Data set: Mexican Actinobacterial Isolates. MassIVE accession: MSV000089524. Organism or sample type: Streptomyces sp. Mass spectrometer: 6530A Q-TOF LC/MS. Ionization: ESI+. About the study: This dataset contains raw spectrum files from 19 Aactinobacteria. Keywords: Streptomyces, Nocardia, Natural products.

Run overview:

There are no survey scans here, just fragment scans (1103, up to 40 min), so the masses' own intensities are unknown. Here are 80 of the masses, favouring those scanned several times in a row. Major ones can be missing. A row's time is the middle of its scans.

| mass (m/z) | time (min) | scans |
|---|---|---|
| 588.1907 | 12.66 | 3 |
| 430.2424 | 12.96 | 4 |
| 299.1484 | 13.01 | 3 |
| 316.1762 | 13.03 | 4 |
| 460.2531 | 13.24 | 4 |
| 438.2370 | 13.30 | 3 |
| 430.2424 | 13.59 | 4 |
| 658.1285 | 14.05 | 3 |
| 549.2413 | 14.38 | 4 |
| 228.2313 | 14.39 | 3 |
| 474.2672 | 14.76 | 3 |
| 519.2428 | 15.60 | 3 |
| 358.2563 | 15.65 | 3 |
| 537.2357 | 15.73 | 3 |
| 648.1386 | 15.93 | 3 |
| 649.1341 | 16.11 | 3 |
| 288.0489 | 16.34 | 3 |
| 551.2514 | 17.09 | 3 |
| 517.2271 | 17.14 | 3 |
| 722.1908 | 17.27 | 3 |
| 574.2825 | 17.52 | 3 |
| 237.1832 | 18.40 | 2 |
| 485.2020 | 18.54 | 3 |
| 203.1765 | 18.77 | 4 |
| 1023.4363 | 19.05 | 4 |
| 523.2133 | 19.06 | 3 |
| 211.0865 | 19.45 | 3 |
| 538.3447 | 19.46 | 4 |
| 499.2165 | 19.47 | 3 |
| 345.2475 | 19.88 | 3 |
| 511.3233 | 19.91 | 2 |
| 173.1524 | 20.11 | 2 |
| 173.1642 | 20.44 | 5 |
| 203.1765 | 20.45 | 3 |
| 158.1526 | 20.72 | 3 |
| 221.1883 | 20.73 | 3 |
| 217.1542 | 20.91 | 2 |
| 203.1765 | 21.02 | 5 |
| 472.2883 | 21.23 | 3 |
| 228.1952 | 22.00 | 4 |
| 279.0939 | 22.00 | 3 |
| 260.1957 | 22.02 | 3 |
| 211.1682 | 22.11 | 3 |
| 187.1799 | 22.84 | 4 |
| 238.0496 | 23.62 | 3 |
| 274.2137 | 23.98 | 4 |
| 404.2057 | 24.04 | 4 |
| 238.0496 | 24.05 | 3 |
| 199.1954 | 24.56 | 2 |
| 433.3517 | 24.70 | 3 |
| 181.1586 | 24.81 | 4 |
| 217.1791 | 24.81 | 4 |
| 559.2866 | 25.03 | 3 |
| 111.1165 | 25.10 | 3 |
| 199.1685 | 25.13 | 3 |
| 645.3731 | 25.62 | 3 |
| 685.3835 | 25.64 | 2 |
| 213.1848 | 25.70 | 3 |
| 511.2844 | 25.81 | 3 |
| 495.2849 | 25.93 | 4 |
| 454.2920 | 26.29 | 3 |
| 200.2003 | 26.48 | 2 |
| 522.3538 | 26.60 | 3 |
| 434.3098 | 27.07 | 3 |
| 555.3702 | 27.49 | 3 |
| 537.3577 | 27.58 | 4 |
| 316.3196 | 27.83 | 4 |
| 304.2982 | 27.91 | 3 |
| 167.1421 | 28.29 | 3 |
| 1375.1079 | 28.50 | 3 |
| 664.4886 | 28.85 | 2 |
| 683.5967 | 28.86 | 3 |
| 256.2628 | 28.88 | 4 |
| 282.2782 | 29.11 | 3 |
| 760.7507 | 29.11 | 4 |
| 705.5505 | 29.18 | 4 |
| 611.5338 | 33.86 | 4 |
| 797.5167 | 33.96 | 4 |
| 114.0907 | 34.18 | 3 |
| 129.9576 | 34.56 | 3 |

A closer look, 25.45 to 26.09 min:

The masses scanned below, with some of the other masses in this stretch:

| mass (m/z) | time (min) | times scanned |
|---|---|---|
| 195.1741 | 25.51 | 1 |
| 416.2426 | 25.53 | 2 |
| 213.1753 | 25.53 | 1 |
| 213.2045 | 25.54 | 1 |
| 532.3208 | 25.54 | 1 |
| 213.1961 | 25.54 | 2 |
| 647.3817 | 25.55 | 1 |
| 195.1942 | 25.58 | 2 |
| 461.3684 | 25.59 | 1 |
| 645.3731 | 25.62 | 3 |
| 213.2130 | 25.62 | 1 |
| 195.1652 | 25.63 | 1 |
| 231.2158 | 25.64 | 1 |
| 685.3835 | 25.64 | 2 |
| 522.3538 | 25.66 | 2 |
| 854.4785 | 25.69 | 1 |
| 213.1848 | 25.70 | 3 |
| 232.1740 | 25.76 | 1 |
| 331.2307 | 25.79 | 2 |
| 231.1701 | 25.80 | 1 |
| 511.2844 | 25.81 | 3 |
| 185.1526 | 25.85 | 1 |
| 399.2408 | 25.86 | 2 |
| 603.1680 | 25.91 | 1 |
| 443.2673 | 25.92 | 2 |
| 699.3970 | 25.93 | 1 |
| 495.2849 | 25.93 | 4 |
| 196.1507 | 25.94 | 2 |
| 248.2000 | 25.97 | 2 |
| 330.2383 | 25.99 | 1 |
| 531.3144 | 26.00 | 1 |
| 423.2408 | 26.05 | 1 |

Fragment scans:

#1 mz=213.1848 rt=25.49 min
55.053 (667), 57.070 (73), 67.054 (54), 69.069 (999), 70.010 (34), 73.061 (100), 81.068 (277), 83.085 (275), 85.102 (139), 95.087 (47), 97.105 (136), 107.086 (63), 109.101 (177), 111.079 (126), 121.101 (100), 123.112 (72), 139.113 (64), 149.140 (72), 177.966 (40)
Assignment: Ion formula C13H25O2+; adduct and structure open.
Peak assignments:
m/z 139.113 C9H15O+
m/z 111.079 C7H11O+
m/z 109.101 C8H13+
m/z 107.086 C8H11+
m/z 85.102 C6H13+
m/z 83.085 C6H11+
m/z 81.068 C6H9+
m/z 69.069 C5H9+
m/z 67.054 C5H7+
m/z 57.070 C4H9+
m/z 55.053 C4H7+

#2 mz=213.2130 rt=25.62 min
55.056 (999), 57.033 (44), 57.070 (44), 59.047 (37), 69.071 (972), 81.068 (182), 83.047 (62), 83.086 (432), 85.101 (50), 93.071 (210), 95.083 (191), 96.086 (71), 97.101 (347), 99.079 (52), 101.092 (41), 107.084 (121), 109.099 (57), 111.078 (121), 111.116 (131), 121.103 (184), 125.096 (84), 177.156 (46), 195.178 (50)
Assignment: Unassigned.

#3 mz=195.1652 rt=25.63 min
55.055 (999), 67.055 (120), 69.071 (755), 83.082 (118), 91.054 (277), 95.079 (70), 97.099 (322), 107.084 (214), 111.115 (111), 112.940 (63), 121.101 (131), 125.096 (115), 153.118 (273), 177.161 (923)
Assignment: Precursor loses C3H6 to 153.118.

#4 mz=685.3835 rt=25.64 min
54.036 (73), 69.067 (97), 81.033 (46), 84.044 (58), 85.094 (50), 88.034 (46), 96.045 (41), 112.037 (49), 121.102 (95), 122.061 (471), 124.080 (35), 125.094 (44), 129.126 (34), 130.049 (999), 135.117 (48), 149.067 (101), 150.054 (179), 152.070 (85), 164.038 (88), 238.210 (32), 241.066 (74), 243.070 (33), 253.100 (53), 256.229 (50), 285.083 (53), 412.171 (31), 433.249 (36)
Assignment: Small ions: 121.102 C9H13+, 54.036 C3H4N+.

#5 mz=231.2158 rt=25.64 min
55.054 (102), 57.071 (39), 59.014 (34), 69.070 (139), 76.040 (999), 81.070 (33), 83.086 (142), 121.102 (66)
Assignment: Unassigned.

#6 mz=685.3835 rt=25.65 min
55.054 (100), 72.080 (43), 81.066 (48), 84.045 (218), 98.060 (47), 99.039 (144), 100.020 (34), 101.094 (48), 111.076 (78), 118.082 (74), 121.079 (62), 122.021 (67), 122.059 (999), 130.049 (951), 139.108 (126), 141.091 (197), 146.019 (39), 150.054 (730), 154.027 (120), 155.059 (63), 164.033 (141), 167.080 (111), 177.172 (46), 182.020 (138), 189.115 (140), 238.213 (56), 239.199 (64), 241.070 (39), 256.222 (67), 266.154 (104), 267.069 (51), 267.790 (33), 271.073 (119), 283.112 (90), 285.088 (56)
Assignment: Small ions: 84.045 C4H6NO+, 55.054 C4H7+. Possible markers: 84.045 (glutamate or glutamine fragment).

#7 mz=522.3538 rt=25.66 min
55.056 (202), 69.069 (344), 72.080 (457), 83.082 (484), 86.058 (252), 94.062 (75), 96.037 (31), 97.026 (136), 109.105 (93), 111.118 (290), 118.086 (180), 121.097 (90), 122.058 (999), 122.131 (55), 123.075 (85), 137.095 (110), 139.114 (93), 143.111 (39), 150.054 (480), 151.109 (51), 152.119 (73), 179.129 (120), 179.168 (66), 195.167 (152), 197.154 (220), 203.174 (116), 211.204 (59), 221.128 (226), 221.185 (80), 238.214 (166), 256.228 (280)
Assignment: Small ions: 118.086 C5H12NO2+, 111.118 C8H15+, 86.058 C4H8NO+, 72.080 C4H10N+, 69.069 C5H9+, 55.056 C4H7+.

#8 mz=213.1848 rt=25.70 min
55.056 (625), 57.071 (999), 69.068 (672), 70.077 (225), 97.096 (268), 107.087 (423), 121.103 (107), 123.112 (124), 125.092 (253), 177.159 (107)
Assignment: Ion formula probably C13H25O2+.
Peak assignments:
m/z 107.087 C8H11+
m/z 57.071 C4H9+
m/z 55.056 C4H7+

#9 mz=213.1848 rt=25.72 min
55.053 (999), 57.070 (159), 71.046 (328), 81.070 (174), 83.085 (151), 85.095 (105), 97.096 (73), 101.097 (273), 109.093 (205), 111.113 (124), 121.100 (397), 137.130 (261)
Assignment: Ion formula probably C13H25O2+.
Peak assignments:
m/z 101.097 C6H13O+
m/z 83.085 C6H11+
m/z 81.070 C6H9+
m/z 57.070 C4H9+
m/z 55.053 C4H7+

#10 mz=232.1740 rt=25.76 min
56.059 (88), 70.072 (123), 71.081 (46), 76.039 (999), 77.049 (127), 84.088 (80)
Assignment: Ion C11H23N2O3+, likely [M+H]+ of C11H22N2O3; structure open. Class: Carboxylic acids and derivatives. What was isolated is the M+1 isotope of that ion.

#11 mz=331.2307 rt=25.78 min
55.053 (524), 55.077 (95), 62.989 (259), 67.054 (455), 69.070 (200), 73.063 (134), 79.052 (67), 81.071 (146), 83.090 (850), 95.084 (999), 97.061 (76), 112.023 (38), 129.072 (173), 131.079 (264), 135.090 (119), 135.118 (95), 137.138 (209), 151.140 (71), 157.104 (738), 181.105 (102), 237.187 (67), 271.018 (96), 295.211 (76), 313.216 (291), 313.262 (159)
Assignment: Small ions: 135.118 C10H15+, 81.071 C6H9+, 69.070 C5H9+, 55.053 C4H7+.

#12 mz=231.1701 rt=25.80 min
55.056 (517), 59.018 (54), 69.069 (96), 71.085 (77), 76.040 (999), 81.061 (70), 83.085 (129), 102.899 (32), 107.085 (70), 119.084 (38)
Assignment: Ion C11H23N2O3+, likely [M+H]+ of C11H22N2O3; structure open. Class: Carboxylic acids and derivatives.
Peak assignments:
m/z 107.085 C8H11+
m/z 83.085 C6H11+
m/z 76.040 C2H6NO2+
m/z 71.085 C5H11+
m/z 69.069 C5H9+
m/z 55.056 C4H7+

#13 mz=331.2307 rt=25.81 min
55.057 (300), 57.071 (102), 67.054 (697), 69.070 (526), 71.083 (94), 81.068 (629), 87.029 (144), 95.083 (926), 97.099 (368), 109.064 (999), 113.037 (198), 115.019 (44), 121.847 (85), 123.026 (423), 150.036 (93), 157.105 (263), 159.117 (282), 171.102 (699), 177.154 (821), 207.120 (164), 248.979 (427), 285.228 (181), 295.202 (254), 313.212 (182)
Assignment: Small ions: 69.070 C5H9+, 57.071 C4H9+.

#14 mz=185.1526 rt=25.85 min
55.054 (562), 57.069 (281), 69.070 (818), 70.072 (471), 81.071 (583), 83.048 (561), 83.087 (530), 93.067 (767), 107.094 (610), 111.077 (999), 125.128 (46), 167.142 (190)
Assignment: Ion C11H21O2+, likely [M+H]+ of C11H20O2; structure open.
Ranked candidates for C11H20O2 [M+H]+:
Methyl citronellate, COC(=O)CC(C)CCC=C(C)C, p=0.32
Xylarinic acid B, CCC(C)CC(C)C=C(C)C(=O)O, p=0.04
not listed, p=0.64
Peak assignments:
m/z 167.142 C11H19O+
m/z 83.087 C6H11+
m/z 83.048 C5H7O+
m/z 81.071 C6H9+
m/z 69.070 C5H9+
m/z 57.069 C4H9+
m/z 55.054 C4H7+

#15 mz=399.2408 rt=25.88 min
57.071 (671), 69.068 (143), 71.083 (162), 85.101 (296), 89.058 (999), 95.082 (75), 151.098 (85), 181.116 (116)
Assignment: Ion C18H39O7S+, likely [M+H]+ of C18H38O7S; structure open.
Peak assignments:
m/z 89.058 C4H9O2+
m/z 85.101 C6H13+
m/z 57.071 C4H9+

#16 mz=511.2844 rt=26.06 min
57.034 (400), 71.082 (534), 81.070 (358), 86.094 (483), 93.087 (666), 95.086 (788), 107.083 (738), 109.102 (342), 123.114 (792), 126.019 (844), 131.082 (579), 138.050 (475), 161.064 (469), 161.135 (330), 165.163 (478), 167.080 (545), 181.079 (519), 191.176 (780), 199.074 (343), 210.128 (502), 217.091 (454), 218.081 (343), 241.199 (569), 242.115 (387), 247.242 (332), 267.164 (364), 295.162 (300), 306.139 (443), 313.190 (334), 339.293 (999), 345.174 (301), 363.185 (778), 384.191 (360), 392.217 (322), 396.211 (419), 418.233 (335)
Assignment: Small ions: 109.102 C8H13+, 95.086 C7H11+, 57.034 C3H5O+.

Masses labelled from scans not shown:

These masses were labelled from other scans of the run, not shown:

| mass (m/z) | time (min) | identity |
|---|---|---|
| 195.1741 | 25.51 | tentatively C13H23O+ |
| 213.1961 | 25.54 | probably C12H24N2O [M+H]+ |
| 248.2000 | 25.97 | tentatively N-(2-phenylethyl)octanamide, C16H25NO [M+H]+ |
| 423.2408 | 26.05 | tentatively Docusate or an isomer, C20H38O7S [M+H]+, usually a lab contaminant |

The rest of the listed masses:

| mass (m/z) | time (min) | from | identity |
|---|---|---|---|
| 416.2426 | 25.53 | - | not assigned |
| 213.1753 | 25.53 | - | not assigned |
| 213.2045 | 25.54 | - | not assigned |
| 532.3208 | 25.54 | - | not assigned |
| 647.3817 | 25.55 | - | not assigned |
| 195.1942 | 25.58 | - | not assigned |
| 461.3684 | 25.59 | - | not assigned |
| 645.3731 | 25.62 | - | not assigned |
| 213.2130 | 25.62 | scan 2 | not assigned |
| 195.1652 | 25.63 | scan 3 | not assigned |
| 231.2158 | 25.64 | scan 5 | not assigned |
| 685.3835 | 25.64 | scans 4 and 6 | not assigned |
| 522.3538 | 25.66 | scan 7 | not assigned |
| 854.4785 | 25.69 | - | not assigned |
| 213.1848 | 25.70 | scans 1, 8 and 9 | C13H25O2+ |
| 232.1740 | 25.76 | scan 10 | perhaps an isotope peak of C11H23N2O3+ |
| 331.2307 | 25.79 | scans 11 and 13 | not assigned |
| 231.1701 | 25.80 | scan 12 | probably C11H22N2O3 [M+H]+ |
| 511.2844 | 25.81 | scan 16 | not assigned |
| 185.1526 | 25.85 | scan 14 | probably C11H20O2 [M+H]+ |
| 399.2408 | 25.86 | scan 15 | probably C18H38O7S [M+H]+ |
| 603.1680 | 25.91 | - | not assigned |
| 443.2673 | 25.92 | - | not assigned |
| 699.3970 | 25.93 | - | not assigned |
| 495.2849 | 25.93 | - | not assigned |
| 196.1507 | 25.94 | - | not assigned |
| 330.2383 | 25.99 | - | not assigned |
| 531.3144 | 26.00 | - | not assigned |